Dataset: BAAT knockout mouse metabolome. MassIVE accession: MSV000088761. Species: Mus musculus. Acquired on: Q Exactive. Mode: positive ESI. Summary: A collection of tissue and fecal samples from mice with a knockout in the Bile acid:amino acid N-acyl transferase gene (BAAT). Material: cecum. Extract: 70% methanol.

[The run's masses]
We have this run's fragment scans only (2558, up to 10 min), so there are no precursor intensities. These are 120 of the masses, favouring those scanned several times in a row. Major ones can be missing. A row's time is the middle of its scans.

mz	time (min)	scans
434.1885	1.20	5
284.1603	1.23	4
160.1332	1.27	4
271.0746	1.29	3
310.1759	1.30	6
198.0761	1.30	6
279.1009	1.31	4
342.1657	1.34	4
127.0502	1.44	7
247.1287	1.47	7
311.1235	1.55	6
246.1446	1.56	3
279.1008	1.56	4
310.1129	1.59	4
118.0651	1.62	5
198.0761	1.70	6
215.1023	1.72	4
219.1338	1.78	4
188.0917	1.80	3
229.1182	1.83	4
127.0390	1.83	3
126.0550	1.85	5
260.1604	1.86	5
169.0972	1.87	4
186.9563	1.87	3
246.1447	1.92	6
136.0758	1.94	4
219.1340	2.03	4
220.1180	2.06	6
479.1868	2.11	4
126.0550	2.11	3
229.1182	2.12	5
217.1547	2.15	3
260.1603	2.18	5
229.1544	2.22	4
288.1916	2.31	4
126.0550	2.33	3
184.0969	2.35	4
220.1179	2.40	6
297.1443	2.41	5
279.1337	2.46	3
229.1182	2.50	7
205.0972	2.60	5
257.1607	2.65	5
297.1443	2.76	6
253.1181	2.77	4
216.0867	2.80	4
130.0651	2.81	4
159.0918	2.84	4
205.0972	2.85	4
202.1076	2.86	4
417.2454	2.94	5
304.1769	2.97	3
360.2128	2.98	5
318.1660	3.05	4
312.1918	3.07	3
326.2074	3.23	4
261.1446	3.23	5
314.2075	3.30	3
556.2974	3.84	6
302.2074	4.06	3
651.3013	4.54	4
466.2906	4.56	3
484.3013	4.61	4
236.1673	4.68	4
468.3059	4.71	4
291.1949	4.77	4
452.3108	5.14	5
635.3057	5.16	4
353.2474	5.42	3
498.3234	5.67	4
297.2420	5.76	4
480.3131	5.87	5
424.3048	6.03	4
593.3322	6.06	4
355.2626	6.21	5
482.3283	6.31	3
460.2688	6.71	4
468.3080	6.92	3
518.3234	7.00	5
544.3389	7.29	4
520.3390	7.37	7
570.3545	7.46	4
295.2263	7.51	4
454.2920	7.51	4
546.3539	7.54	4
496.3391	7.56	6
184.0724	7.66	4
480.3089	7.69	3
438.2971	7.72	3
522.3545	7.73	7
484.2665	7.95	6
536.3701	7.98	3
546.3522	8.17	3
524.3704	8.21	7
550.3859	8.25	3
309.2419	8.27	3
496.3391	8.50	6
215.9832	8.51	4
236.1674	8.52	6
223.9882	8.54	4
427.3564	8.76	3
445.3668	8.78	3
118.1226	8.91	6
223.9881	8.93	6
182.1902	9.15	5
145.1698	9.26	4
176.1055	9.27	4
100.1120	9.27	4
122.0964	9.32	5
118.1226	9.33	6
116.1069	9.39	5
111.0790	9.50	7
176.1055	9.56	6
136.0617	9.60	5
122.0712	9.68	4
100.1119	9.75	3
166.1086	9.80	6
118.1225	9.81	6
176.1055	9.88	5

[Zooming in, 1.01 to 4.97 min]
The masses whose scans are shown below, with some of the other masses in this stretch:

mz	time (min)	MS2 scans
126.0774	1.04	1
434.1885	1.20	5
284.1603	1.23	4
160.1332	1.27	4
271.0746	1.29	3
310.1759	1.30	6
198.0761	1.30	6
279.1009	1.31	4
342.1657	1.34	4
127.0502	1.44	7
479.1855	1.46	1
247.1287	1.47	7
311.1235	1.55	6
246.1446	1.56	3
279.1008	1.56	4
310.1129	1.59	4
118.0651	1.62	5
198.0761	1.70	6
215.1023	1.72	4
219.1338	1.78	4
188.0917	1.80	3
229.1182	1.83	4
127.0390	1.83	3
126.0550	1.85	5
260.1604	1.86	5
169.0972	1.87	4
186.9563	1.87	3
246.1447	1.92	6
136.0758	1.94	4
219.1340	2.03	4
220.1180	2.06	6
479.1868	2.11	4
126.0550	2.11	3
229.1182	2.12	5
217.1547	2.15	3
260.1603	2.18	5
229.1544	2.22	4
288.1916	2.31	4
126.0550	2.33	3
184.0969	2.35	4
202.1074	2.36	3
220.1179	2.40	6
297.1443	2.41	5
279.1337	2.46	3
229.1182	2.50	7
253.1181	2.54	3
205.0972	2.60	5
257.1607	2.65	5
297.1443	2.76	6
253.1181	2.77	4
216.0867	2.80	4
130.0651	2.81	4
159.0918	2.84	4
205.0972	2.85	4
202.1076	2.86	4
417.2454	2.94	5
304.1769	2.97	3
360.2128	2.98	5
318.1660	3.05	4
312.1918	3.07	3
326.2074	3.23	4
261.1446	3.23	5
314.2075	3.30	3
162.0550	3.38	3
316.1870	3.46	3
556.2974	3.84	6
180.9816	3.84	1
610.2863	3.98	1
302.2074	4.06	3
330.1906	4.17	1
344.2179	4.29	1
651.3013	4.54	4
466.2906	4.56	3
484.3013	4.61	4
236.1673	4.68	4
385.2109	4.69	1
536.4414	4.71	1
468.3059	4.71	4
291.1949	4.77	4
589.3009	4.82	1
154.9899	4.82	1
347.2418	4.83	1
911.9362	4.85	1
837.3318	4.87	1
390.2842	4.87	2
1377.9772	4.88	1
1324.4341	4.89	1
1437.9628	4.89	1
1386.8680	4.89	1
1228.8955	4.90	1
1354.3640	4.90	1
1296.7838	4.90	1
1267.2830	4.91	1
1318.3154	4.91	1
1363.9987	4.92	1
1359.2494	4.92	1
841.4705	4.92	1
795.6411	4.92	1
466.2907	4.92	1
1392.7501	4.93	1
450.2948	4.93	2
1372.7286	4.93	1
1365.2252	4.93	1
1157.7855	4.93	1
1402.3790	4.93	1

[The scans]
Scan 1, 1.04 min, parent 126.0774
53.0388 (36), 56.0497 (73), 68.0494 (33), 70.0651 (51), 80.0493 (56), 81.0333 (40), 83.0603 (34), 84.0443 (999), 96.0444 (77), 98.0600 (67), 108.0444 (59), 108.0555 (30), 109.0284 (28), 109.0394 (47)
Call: Ion formula probably C4H8N5+. This spectrum alone may not be enough to confirm it.

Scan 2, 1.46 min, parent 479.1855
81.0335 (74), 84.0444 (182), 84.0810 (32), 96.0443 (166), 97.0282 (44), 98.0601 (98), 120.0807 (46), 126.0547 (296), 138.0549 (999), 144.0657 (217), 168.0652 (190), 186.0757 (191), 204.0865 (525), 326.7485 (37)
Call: Likely (NAG)(NAM)-None, CC(=O)NC1C(OC2C(CO)OC(O)C(NC(C)=O)C2OC(C)C(=O)O)OC(CO)C(O)C1O or a close isomer (C19H32N2O13, [M+H-H2O]+). Confidence 0.81. Likely class: Organooxygen compounds.
Peak assignments:
81.0335 C5H5O+
84.0444 C4H6NO+
96.0443 C5H6NO+
97.0282 C5H5O2+
98.0601 C5H8NO+
120.0807 C8H10N+
126.0547 C6H8NO2+
138.0549 C7H8NO2+
144.0657 C6H10NO3+
168.0652 C8H10NO3+
186.0757 C8H12NO4+
204.0865 C8H14NO5+
Chance of each structure:
(NAG)(NAM)-None, CC(=O)NC1C(OC2C(CO)OC(O)C(NC(C)=O)C2OC(C)C(=O)O)OC(CO)C(O)C1O as [M+H-H2O]+ 0.48
(NAG)(anNAM)-None, CC(=O)NC1C(OC2C3COC(O3)C(NC(C)=O)C2OC(C)C(=O)O)OC(CO)C(O)C1O as [M+H]+ 0.07
beta-MurNAc-(1->4)-GlcpNAc, CC(=O)NC1C(O)OC(CO)C(OC2OC(CO)C(O)C(OC(C)C(=O)O)C2NC(C)=O)C1O as [M+H-H2O]+ 0.07
CC(=O)NC1C(OC(=O)C(C)OC2C(O)C(CO)OC(O)C2NC(C)=O)OC(CO)C(O)C1O as [M+H-H2O]+ 0.03
not listed 0.35

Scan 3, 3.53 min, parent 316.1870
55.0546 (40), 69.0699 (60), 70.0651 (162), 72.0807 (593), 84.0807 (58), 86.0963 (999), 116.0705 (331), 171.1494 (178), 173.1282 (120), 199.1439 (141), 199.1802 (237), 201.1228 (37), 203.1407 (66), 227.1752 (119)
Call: Ion C14H26N3O5+, likely [M+H]+ of C14H25N3O5; structure open. Confidence 0.98.
Peak assignments:
55.0546 C4H7+
69.0699 C5H9+
70.0651 C4H8N+
72.0807 C4H10N+
84.0807 C5H10N+
86.0963 C5H12N+
116.0705 C5H10NO2+
171.1494 C9H19N2O+ loss of C5H7NO4
173.1282 C8H17N2O2+ loss of C6H9NO3
199.1439 C10H19N2O2+ loss of C4H7NO3
199.1802 C11H23N2O+ loss of C3H3NO4
227.1752 C12H23N2O2+ loss of C2H3NO3

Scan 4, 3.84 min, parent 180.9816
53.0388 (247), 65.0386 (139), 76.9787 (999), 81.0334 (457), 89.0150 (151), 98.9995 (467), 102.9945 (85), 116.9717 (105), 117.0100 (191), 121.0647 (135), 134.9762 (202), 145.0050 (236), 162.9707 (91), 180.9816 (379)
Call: Composition C6H7Cl2O2+; not identified further. Confidence 0.98.
Peak assignments:
53.0388 C4H5+ loss of C2H2Cl2O2
65.0386 C5H5+ loss of CH2Cl2O2
76.9787 C2H2ClO+ loss of C4H5ClO
81.0334 C5H5O+ loss of CH2Cl2O
89.0150 C4H6Cl+ loss of C2HClO2
98.9995 C5H4Cl+ loss of CH3ClO2
102.9945 C4H4ClO+ loss of C2H3ClO
117.0100 C5H6ClO+ loss of CHClO
134.9762 C5H5Cl2+ loss of CH2O2
145.0050 C6H6ClO2+ loss of HCl
162.9707 C6H5Cl2O+ loss of H2O
180.9816 precursor

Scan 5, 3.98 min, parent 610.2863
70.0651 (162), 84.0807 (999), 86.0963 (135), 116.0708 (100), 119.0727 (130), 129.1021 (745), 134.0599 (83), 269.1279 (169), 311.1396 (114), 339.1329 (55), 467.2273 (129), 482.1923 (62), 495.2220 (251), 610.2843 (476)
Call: Ion C31H40N5O8+, likely [M+H]+ of C31H39N5O8; structure open. Confidence 0.97. Likely class: Carboxylic acids and derivatives.
Peak assignments:
70.0651 C4H8N+
84.0807 C5H10N+
86.0963 C5H12N+
116.0708 C5H10NO2+
119.0727 C8H9N+•
129.1021 C6H13N2O+
134.0599 C8H8NO+
269.1279 C16H17N2O2+
311.1396 C18H19N2O3+
339.1329 C19H19N2O4+
467.2273 C25H31N4O5+ loss of C6H9NO3
482.1923 C25H28N3O7+ loss of C6H12N2O
495.2220 C26H31N4O6+ loss of C5H9NO2
610.2843 precursor

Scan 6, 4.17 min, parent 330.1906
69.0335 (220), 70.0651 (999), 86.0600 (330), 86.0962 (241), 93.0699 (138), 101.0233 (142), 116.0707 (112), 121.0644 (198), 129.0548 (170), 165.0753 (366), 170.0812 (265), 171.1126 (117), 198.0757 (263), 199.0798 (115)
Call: Ion formula probably C16H28NO6+. Confidence 0.82.
Peak assignments:
69.0335 C4H5O+
70.0651 C4H8N+
86.0600 C4H8NO+
86.0962 C5H12N+
93.0699 C7H9+
101.0233 C4H5O3+
116.0707 C5H10NO2+
121.0644 C8H9O+
129.0548 C6H9O3+
165.0753 C6H13O5+ loss of C10H15NO
170.0812 C8H12NO3+ loss of C8H16O3
198.0757 C9H12NO4+ loss of C7H16O2

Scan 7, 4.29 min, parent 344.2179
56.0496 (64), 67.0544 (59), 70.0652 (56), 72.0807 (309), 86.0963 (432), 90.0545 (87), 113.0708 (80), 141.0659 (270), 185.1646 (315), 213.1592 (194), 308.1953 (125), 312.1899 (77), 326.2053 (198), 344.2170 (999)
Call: Ion C16H30N3O5+, likely [M+H]+ of C16H29N3O5; structure open. Confidence 0.71.
Peak assignments:
56.0496 C3H6N+
67.0544 C5H7+
70.0652 C4H8N+
72.0807 C4H10N+
86.0963 C5H12N+
90.0545 C3H8NO2+
113.0708 C5H9N2O+
141.0659 C6H9N2O2+
185.1646 C10H21N2O+ loss of C6H9NO4
213.1592 C11H21N2O2+ loss of C5H9NO3
308.1953 C16H26N3O3+ loss of 2 H2O
344.2170 precursor

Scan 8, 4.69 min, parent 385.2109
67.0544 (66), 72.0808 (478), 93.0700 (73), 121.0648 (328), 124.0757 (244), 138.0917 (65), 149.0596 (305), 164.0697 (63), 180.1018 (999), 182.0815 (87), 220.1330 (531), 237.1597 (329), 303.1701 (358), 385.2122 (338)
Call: Composition C22H29N2O4+; not identified further. This scan alone may not settle the call. Confidence 0.95.
Peak assignments:
67.0544 C5H7+
72.0808 C4H10N+
93.0700 C7H9+
121.0648 C8H9O+
124.0757 C7H10NO+
138.0917 C8H12NO+
149.0596 C9H9O2+
164.0697 C9H10NO2+
180.1018 C10H14NO2+
182.0815 C9H12NO3+
220.1330 C13H18NO2+ loss of C9H11NO2
237.1597 C13H21N2O2+ loss of C9H8O2
303.1701 C17H23N2O3+ loss of C5H6O
385.2122 precursor

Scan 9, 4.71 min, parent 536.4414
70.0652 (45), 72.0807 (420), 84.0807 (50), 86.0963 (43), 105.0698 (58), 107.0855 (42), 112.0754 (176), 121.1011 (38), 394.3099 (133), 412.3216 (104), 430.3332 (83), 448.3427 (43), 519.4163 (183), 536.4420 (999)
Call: Ion C31H58N3O4+, likely [M+H]+ of C31H57N3O4; structure open. Confidence 0.88. Likely class: Steroids and steroid derivatives.
Peak assignments:
70.0652 C4H8N+
72.0807 C4H10N+
84.0807 C5H10N+
86.0963 C5H12N+
105.0698 C8H9+
107.0855 C8H11+
112.0754 C6H10NO+
121.1011 C9H13+
448.3427 C27H46NO4+ loss of C4H12N2
519.4163 C31H55N2O4+ loss of NH3
536.4420 precursor
Chance of each structure for C31H57N3O4 [M+H]+:
CC(CCC(=O)NCCCNCCCCN)C1CCC2C3C(O)C(O)C4CC(O)CCC4(C)C3CCC12C (in silico) 0.10
CC(CCC(=O)NCCCNCCCCN)C1C(O)CC2C3C(O)CC4CC(O)CCC4(C)C3CCC21C (in silico) 0.05
not listed 0.85

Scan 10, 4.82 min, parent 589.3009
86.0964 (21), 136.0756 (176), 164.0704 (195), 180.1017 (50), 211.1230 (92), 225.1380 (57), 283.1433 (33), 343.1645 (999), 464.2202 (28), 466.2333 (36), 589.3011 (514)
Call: [M+H]+ of C33H40N4O6; best candidate, uncertain: C=CC1=C(C)C(CC2=NC(=Cc3[nH]c(CC4NC(=O)C(C)=C4CC)c(C)c3CCC(=O)O)C(CCC(=O)O)=C2C)NC1=O. Confidence 0.64. Likely class: Tetrapyrroles and derivatives.
Peak assignments:
136.0756 C8H10NO+
164.0704 C9H10NO2+
180.1017 C10H14NO2+
211.1230 C14H15N2+
225.1380 C15H17N2+
343.1645 C19H23N2O4+
589.3011 precursor
Chance of each structure for C33H40N4O6 [M+H]+:
C=CC1=C(C)C(CC2=NC(=Cc3[nH]c(CC4NC(=O)C(C)=C4CC)c(C)c3CCC(=O)O)C(CCC(=O)O)=C2C)NC1=O 0.64
not listed 0.36

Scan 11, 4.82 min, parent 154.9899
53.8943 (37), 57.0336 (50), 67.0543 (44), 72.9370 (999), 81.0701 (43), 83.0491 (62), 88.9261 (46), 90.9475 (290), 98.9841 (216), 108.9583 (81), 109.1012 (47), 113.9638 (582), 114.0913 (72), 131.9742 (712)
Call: Reads as inorganic or metal-containing ion. Confidence 0.80.

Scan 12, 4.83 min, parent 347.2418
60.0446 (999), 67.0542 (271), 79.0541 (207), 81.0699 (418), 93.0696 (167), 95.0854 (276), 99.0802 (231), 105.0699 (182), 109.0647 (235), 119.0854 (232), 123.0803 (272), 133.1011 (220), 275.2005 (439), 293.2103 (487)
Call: Ion formula probably C18H35O6+. Confidence 0.76.
Peak assignments:
67.0542 C5H7+
79.0541 C6H7+
81.0699 C6H9+
93.0696 C7H9+
95.0854 C7H11+
99.0802 C6H11O+
105.0699 C8H9+
109.0647 C7H9O+
119.0854 C9H11+
123.0803 C8H11O+
133.1011 C10H13+
275.2005 C18H27O2+
293.2103 C18H29O3+ loss of 3 H2O

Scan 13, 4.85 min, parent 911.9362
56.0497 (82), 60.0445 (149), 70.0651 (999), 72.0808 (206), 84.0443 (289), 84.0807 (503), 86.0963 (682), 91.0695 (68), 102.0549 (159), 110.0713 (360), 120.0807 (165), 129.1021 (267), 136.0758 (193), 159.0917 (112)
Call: By mass alone: 159.0917 C10H11N2+, 136.0758 C8H10NO+, 129.1021 C6H13N2O+, 120.0807 C8H10N+, 110.0713 C5H8N3+, 102.0549 C4H8NO2+, 86.0963 C5H12N+, 84.0807 C5H10N+, 84.0443 C4H6NO+, 72.0808 C4H10N+, 70.0651 C4H8N+, 60.0445 C2H6NO+, 56.0497 C3H6N+. Possible markers: 136.0758 (tyrosine immonium), 120.0807 (phenylalanine immonium), 110.0713 (histidine immonium).

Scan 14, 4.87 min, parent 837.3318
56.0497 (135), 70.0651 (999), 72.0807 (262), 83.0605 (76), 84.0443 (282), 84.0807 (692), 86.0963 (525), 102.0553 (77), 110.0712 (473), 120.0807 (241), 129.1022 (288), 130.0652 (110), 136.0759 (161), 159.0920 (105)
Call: By mass alone: 159.0920 C10H11N2+, 136.0759 C8H10NO+, 130.0652 C9H8N+, 129.1022 C6H13N2O+, 120.0807 C8H10N+, 110.0712 C5H8N3+, 102.0553 C4H8NO2+, 86.0963 C5H12N+, 84.0807 C5H10N+, 84.0443 C4H6NO+, 83.0605 C4H7N2+, 72.0807 C4H10N+, 70.0651 C4H8N+, 56.0497 C3H6N+. Possible markers: 136.0759 (tyrosine immonium), 120.0807 (phenylalanine immonium), 110.0712 (histidine immonium).

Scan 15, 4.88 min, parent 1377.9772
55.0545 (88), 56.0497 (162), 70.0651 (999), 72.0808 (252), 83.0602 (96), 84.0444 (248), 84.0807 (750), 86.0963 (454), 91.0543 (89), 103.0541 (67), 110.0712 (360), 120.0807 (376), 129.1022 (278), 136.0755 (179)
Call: By mass alone: 136.0755 C8H10NO+, 129.1022 C6H13N2O+, 120.0807 C8H10N+, 110.0712 C5H8N3+, 103.0541 C8H7+, 91.0543 C7H7+, 86.0963 C5H12N+, 84.0807 C5H10N+, 84.0444 C4H6NO+, 83.0602 C4H7N2+, 72.0808 C4H10N+, 70.0651 C4H8N+, 56.0497 C3H6N+, 55.0545 C4H7+. Possible markers: 136.0755 (tyrosine immonium), 120.0807 (phenylalanine immonium), 110.0712 (histidine immonium).

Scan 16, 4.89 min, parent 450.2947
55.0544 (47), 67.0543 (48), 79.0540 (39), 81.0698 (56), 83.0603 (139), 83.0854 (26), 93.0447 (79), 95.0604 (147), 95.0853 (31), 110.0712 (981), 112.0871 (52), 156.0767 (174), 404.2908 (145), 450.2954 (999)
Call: Ion C24H40N3O5+, likely [M+H]+ of C24H39N3O5; structure open. Confidence 0.79. Likely class: Carboxylic acids and derivatives.
Peak assignments:
55.0544 C4H7+
67.0543 C5H7+
81.0698 C6H9+
83.0603 C4H7N2+
93.0447 C5H5N2+
95.0604 C5H7N2+
110.0712 C5H8N3+
112.0871 C5H10N3+
156.0767 C6H10N3O2+
404.2908 C23H38N3O3+ loss of CH2O2
450.2954 precursor

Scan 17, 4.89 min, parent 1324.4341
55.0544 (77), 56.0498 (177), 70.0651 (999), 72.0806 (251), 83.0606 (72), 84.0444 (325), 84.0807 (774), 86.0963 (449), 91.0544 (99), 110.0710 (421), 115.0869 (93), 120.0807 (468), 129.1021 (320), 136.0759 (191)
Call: By mass alone: 136.0759 C8H10NO+, 129.1021 C6H13N2O+, 120.0807 C8H10N+, 115.0869 C5H11N2O+, 110.0710 C5H8N3+, 91.0544 C7H7+, 86.0963 C5H12N+, 84.0807 C5H10N+, 84.0444 C4H6NO+, 83.0606 C4H7N2+, 72.0806 C4H10N+, 70.0651 C4H8N+, 56.0498 C3H6N+, 55.0544 C4H7+. Possible markers: 136.0759 (tyrosine immonium), 120.0807 (phenylalanine immonium), 110.0710 (histidine immonium).

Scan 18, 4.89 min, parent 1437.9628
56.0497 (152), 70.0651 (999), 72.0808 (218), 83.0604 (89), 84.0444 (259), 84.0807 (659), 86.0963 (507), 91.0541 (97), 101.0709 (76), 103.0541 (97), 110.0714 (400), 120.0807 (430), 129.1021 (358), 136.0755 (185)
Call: By mass alone: 136.0755 C8H10NO+, 129.1021 C6H13N2O+, 120.0807 C8H10N+, 110.0714 C5H8N3+, 103.0541 C8H7+, 101.0709 C4H9N2O+, 91.0541 C7H7+, 86.0963 C5H12N+, 84.0807 C5H10N+, 84.0444 C4H6NO+, 83.0604 C4H7N2+, 72.0808 C4H10N+, 70.0651 C4H8N+, 56.0497 C3H6N+. Possible markers: 136.0755 (tyrosine immonium), 120.0807 (phenylalanine immonium), 110.0714 (histidine immonium).

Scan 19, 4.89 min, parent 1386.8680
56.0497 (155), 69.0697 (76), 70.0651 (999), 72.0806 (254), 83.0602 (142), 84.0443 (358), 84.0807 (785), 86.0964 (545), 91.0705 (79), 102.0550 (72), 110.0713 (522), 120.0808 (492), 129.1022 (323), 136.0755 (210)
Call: By mass alone: 136.0755 C8H10NO+, 129.1022 C6H13N2O+, 120.0808 C8H10N+, 110.0713 C5H8N3+, 102.0550 C4H8NO2+, 86.0964 C5H12N+, 84.0807 C5H10N+, 84.0443 C4H6NO+, 83.0602 C4H7N2+, 72.0806 C4H10N+, 70.0651 C4H8N+, 69.0697 C5H9+, 56.0497 C3H6N+. Possible markers: 136.0755 (tyrosine immonium), 120.0808 (phenylalanine immonium), 110.0713 (histidine immonium).

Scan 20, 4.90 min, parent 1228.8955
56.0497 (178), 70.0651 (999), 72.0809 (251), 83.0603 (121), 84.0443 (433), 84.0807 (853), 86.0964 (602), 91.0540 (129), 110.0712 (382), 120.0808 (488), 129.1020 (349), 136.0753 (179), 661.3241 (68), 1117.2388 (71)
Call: By mass alone: 136.0753 C8H10NO+, 129.1020 C6H13N2O+, 120.0808 C8H10N+, 110.0712 C5H8N3+, 91.0540 C7H7+, 86.0964 C5H12N+, 84.0807 C5H10N+, 84.0443 C4H6NO+, 83.0603 C4H7N2+, 72.0809 C4H10N+, 70.0651 C4H8N+, 56.0497 C3H6N+. Possible markers: 136.0753 (tyrosine immonium), 120.0808 (phenylalanine immonium), 110.0712 (histidine immonium).

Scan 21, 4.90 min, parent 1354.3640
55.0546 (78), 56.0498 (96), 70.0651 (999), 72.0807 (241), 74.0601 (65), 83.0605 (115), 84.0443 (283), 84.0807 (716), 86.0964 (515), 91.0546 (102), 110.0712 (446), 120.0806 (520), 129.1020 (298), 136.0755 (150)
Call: By mass alone: 136.0755 C8H10NO+, 129.1020 C6H13N2O+, 120.0806 C8H10N+, 110.0712 C5H8N3+, 91.0546 C7H7+, 86.0964 C5H12N+, 84.0807 C5H10N+, 84.0443 C4H6NO+, 83.0605 C4H7N2+, 74.0601 C3H8NO+, 72.0807 C4H10N+, 70.0651 C4H8N+, 56.0498 C3H6N+, 55.0546 C4H7+. Possible markers: 136.0755 (tyrosine immonium), 120.0806 (phenylalanine immonium), 110.0712 (histidine immonium).

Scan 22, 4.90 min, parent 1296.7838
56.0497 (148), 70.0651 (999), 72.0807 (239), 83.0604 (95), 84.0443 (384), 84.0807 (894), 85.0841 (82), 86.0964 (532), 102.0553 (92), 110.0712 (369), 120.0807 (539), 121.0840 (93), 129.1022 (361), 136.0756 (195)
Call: By mass alone: 136.0756 C8H10NO+, 129.1022 C6H13N2O+, 120.0807 C8H10N+, 110.0712 C5H8N3+, 102.0553 C4H8NO2+, 86.0964 C5H12N+, 84.0807 C5H10N+, 84.0443 C4H6NO+, 83.0604 C4H7N2+, 72.0807 C4H10N+, 70.0651 C4H8N+, 56.0497 C3H6N+. Possible markers: 136.0756 (tyrosine immonium), 120.0807 (phenylalanine immonium), 110.0712 (histidine immonium).

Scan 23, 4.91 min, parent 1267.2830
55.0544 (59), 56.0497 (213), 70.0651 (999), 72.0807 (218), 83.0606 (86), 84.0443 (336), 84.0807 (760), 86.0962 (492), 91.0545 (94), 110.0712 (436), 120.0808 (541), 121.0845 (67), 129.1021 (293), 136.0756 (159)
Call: By mass alone: 136.0756 C8H10NO+, 129.1021 C6H13N2O+, 120.0808 C8H10N+, 110.0712 C5H8N3+, 91.0545 C7H7+, 86.0962 C5H12N+, 84.0807 C5H10N+, 84.0443 C4H6NO+, 83.0606 C4H7N2+, 72.0807 C4H10N+, 70.0651 C4H8N+, 56.0497 C3H6N+, 55.0544 C4H7+. Possible markers: 136.0756 (tyrosine immonium), 120.0808 (phenylalanine immonium), 110.0712 (histidine immonium).

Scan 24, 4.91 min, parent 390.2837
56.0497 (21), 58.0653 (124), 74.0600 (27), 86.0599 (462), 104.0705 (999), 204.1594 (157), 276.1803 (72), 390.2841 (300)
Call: Ion formula probably C20H40NO6+. This scan alone may not settle the call. Confidence 0.73.
Peak assignments:
58.0653 C3H8N+
86.0599 C4H8NO+
104.0705 C4H10NO2+
204.1594 C10H22NO3+ loss of C10H18O3
276.1803 C13H26NO5+ loss of C7H14O
390.2841 precursor

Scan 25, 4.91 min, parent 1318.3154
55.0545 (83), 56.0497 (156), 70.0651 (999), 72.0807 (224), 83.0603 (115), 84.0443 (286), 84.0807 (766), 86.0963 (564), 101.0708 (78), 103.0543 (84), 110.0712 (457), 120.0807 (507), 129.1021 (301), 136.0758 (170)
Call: By mass alone: 136.0758 C8H10NO+, 129.1021 C6H13N2O+, 120.0807 C8H10N+, 110.0712 C5H8N3+, 103.0543 C8H7+, 101.0708 C4H9N2O+, 86.0963 C5H12N+, 84.0807 C5H10N+, 84.0443 C4H6NO+, 83.0603 C4H7N2+, 72.0807 C4H10N+, 70.0651 C4H8N+, 56.0497 C3H6N+, 55.0545 C4H7+. Possible markers: 136.0758 (tyrosine immonium), 120.0807 (phenylalanine immonium), 110.0712 (histidine immonium).

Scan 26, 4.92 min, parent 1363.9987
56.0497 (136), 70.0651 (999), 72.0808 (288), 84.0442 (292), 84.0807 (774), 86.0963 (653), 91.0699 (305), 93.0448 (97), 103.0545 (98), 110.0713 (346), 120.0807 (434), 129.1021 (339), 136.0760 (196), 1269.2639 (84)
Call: By mass alone: 136.0760 C8H10NO+, 129.1021 C6H13N2O+, 120.0807 C8H10N+, 110.0713 C5H8N3+, 103.0545 C8H7+, 93.0448 C5H5N2+, 86.0963 C5H12N+, 84.0807 C5H10N+, 84.0442 C4H6NO+, 72.0808 C4H10N+, 70.0651 C4H8N+, 56.0497 C3H6N+. Possible markers: 136.0760 (tyrosine immonium), 120.0807 (phenylalanine immonium), 110.0713 (histidine immonium).

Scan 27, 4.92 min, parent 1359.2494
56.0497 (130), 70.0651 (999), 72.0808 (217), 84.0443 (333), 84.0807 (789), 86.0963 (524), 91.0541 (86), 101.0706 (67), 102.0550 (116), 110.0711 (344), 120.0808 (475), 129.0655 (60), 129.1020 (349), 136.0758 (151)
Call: By mass alone: 136.0758 C8H10NO+, 129.1020 C6H13N2O+, 129.0655 C5H9N2O2+, 120.0808 C8H10N+, 110.0711 C5H8N3+, 102.0550 C4H8NO2+, 101.0706 C4H9N2O+, 91.0541 C7H7+, 86.0963 C5H12N+, 84.0807 C5H10N+, 84.0443 C4H6NO+, 72.0808 C4H10N+, 70.0651 C4H8N+, 56.0497 C3H6N+. Possible markers: 136.0758 (tyrosine immonium), 120.0808 (phenylalanine immonium), 110.0711 (histidine immonium).

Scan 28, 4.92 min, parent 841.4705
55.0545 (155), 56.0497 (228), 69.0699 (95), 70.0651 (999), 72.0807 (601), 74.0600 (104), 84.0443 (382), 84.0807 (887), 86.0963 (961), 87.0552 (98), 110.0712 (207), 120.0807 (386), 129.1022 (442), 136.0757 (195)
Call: By mass alone: 136.0757 C8H10NO+, 129.1022 C6H13N2O+, 120.0807 C8H10N+, 110.0712 C5H8N3+, 87.0552 C3H7N2O+, 86.0963 C5H12N+, 84.0807 C5H10N+, 84.0443 C4H6NO+, 74.0600 C3H8NO+, 72.0807 C4H10N+, 70.0651 C4H8N+, 69.0699 C5H9+, 56.0497 C3H6N+, 55.0545 C4H7+. Possible markers: 136.0757 (tyrosine immonium), 120.0807 (phenylalanine immonium), 110.0712 (histidine immonium).

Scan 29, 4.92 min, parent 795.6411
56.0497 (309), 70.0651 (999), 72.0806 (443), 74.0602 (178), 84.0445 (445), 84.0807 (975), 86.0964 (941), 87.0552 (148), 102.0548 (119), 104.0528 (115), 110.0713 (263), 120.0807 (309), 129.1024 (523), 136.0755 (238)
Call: By mass alone: 136.0755 C8H10NO+, 129.1024 C6H13N2O+, 120.0807 C8H10N+, 110.0713 C5H8N3+, 102.0548 C4H8NO2+, 87.0552 C3H7N2O+, 86.0964 C5H12N+, 84.0807 C5H10N+, 84.0445 C4H6NO+, 74.0602 C3H8NO+, 72.0806 C4H10N+, 70.0651 C4H8N+, 56.0497 C3H6N+. Possible markers: 136.0755 (tyrosine immonium), 120.0807 (phenylalanine immonium), 110.0713 (histidine immonium).

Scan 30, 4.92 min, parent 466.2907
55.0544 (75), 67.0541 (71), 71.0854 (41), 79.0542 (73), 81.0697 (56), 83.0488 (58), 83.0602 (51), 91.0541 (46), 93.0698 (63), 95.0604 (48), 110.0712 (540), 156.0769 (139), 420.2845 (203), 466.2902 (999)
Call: Ion formula probably C24H40N3O6+. Confidence 0.64.
Peak assignments:
55.0544 C4H7+
67.0541 C5H7+
71.0854 C5H11+
79.0542 C6H7+
81.0697 C6H9+
83.0488 C5H7O+
83.0602 C4H7N2+
91.0541 C7H7+
93.0698 C7H9+
95.0604 C5H7N2+
110.0712 C5H8N3+
156.0769 C6H10N3O2+
420.2845 C23H38N3O4+ loss of CH2O2
466.2902 precursor

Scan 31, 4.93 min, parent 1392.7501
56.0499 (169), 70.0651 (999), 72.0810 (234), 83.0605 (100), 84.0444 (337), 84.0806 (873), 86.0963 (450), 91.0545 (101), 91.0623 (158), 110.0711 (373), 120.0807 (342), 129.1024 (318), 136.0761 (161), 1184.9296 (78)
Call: By mass alone: 136.0761 C8H10NO+, 129.1024 C6H13N2O+, 120.0807 C8H10N+, 110.0711 C5H8N3+, 91.0545 C7H7+, 86.0963 C5H12N+, 84.0806 C5H10N+, 84.0444 C4H6NO+, 83.0605 C4H7N2+, 72.0810 C4H10N+, 70.0651 C4H8N+, 56.0499 C3H6N+. Possible markers: 136.0761 (tyrosine immonium), 120.0807 (phenylalanine immonium), 110.0711 (histidine immonium).

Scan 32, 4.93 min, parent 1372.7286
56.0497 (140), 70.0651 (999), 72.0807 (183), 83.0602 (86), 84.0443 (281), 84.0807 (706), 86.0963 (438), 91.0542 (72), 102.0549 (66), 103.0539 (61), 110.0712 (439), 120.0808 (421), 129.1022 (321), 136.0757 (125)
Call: By mass alone: 136.0757 C8H10NO+, 129.1022 C6H13N2O+, 120.0808 C8H10N+, 110.0712 C5H8N3+, 103.0539 C8H7+, 102.0549 C4H8NO2+, 91.0542 C7H7+, 86.0963 C5H12N+, 84.0807 C5H10N+, 84.0443 C4H6NO+, 83.0602 C4H7N2+, 72.0807 C4H10N+, 70.0651 C4H8N+, 56.0497 C3H6N+. Possible markers: 120.0808 (phenylalanine immonium), 110.0712 (histidine immonium), 86.0963 (leucine or isoleucine immonium).

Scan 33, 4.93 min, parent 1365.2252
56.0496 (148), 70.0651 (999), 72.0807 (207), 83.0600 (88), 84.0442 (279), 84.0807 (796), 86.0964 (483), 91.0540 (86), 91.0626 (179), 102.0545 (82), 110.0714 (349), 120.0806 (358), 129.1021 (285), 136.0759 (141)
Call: By mass alone: 136.0759 C8H10NO+, 129.1021 C6H13N2O+, 120.0806 C8H10N+, 110.0714 C5H8N3+, 102.0545 C4H8NO2+, 91.0540 C7H7+, 86.0964 C5H12N+, 84.0807 C5H10N+, 84.0442 C4H6NO+, 83.0600 C4H7N2+, 72.0807 C4H10N+, 70.0651 C4H8N+, 56.0496 C3H6N+. Possible markers: 120.0806 (phenylalanine immonium), 110.0714 (histidine immonium), 86.0964 (leucine or isoleucine immonium).

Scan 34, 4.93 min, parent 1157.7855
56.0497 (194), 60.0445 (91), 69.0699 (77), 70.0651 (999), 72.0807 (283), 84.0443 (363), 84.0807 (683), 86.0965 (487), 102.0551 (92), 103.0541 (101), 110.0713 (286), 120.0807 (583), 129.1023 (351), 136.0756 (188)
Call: Ion formula probably C58H106N10NaO12+. This ion alone may not settle the call. Confidence 0.61.
Peak assignments:
56.0497 C3H6N+
60.0445 C2H6NO+
69.0699 C5H9+
70.0651 C4H8N+
72.0807 C4H10N+
84.0443 C4H6NO+
84.0807 C5H10N+
86.0965 C5H12N+
102.0551 C4H8NO2+
103.0541 C8H7+
110.0713 C5H8N3+
120.0807 C8H10N+
129.1023 C6H13N2O+
136.0756 C8H10NO+

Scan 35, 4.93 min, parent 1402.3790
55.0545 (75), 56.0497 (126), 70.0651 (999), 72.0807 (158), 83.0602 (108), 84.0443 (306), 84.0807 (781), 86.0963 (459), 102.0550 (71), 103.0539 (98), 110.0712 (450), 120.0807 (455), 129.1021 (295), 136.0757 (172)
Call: By mass alone: 136.0757 C8H10NO+, 129.1021 C6H13N2O+, 120.0807 C8H10N+, 110.0712 C5H8N3+, 103.0539 C8H7+, 102.0550 C4H8NO2+, 86.0963 C5H12N+, 84.0807 C5H10N+, 84.0443 C4H6NO+, 83.0602 C4H7N2+, 72.0807 C4H10N+, 70.0651 C4H8N+, 56.0497 C3H6N+, 55.0545 C4H7+. Possible markers: 136.0757 (tyrosine immonium), 120.0807 (phenylalanine immonium), 110.0712 (histidine immonium).

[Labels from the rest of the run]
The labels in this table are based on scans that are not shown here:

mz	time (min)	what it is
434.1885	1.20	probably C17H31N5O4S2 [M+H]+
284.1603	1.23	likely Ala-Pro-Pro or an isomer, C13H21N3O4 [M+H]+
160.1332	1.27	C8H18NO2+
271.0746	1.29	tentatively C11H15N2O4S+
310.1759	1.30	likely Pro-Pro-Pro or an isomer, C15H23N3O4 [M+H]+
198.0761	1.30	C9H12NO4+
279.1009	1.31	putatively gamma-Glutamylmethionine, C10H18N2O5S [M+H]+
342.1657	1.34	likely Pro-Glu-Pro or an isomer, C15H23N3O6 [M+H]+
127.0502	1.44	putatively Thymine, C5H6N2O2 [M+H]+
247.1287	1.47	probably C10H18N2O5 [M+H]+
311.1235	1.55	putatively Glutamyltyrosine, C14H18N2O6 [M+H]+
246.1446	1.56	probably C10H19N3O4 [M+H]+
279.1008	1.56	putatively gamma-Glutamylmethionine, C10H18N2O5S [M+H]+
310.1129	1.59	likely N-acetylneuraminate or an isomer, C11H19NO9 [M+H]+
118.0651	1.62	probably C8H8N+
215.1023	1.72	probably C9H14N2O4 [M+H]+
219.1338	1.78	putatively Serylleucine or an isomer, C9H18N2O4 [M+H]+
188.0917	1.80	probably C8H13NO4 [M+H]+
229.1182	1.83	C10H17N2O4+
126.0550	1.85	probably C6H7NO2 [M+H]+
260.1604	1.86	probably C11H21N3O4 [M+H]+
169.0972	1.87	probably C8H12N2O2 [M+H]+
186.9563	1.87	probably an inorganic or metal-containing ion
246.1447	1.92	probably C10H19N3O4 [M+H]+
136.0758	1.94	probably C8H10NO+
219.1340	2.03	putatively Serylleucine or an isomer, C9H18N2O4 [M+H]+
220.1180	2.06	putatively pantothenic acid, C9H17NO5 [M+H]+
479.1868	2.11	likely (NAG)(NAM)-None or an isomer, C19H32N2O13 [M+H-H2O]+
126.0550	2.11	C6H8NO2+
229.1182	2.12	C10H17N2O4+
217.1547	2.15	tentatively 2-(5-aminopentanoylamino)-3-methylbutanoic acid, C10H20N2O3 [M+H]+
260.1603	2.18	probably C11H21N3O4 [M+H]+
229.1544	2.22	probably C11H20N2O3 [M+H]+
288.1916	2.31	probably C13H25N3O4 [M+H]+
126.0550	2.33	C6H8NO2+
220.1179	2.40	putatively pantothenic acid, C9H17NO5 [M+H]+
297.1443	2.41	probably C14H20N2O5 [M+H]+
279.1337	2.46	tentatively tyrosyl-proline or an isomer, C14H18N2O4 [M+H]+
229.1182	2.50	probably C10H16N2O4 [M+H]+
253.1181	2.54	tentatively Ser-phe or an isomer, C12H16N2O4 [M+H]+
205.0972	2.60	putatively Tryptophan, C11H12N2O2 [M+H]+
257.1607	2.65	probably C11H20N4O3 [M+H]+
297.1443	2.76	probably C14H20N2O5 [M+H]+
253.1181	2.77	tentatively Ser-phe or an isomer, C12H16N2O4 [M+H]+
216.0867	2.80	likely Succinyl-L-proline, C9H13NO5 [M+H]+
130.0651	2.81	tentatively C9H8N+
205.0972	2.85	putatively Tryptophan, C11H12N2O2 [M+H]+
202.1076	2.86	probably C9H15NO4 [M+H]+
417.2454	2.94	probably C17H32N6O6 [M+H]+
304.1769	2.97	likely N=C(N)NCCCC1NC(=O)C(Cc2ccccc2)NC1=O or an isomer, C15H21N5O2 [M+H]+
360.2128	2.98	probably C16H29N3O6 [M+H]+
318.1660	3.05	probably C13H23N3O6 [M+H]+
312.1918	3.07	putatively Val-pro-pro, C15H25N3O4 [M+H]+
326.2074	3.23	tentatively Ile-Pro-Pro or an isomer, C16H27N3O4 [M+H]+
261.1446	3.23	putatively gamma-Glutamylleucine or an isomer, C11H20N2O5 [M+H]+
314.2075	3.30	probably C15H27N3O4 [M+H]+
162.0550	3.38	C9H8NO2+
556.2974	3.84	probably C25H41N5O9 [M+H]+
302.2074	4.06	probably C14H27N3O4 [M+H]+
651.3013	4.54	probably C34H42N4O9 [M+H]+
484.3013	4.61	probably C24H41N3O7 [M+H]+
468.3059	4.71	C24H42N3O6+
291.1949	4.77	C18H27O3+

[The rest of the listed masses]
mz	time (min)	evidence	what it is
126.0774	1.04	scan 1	tentatively C4H8N5+
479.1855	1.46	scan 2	likely (NAG)(NAM)-None or an isomer, C19H32N2O13 [M+H-H2O]+
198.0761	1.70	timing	probably [M+H-NH3]+ of the molecule that gives 215.1023 (C9H14N2O4)
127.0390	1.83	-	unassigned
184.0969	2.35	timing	probably [M+H-2H2O]+ of the molecule that gives 220.1179 (putatively pantothenic acid)
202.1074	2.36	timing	probably [M+H-H2O]+ of the molecule that gives 220.1179 (putatively pantothenic acid)
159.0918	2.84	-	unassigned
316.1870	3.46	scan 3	probably C14H25N3O5 [M+H]+
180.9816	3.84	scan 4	C6H7Cl2O2+
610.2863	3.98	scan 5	probably C31H39N5O8 [M+H]+
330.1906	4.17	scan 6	tentatively C16H28NO6+
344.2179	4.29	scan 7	probably C16H29N3O5 [M+H]+
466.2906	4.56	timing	probably [M+H-H2O]+ of the molecule that gives 484.3013 (C24H41N3O7)
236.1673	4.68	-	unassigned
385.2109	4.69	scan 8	probably C22H29N2O4+
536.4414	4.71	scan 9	probably C31H57N3O4 [M+H]+
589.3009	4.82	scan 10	tentatively C=CC1=C(C)C(CC2=NC(=Cc3[nH]c(CC4NC(=O)C(C)=C4CC)c(C)c3CCC(=O)O)C(CCC(=O)O)=C2C)NC1=O, C33H40N4O6 [M+H]+
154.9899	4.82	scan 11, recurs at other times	probably an inorganic or metal-containing ion (perhaps background, or a peak's tail)
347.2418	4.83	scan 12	tentatively C18H35O6+
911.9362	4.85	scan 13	unassigned
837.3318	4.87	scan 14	unassigned
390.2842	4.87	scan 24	tentatively C20H40NO6+
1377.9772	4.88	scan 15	unassigned
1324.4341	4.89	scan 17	unassigned
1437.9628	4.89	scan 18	unassigned
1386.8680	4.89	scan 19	unassigned
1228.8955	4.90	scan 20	unassigned
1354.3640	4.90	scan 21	unassigned
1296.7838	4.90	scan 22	unassigned
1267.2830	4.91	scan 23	unassigned
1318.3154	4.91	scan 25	unassigned
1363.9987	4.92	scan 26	unassigned
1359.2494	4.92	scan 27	unassigned
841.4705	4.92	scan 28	unassigned
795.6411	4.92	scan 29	unassigned
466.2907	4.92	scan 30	tentatively C24H40N3O6+
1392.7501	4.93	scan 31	unassigned
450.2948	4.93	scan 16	probably C24H39N3O5 [M+H]+
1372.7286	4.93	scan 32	unassigned
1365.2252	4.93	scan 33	unassigned
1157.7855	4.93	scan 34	tentatively C58H106N10NaO12+
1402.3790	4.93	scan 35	unassigned

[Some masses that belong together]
- At 1.72 min, 2 masses probably come from one molecule, C9H14N2O4: 215.1023 [M+H]+ and 198.0761 [M+H-NH3]+.
- At 2.40 min, 3 masses probably come from one molecule, putatively pantothenic acid (C9H17NO5): 220.1179 [M+H]+, 202.1074 [M+H-H2O]+ and 184.0969 [M+H-2H2O]+.
- At 4.61 min, 2 masses probably come from one molecule, C24H41N3O7: 484.3013 [M+H]+ and 466.2906 [M+H-H2O]+.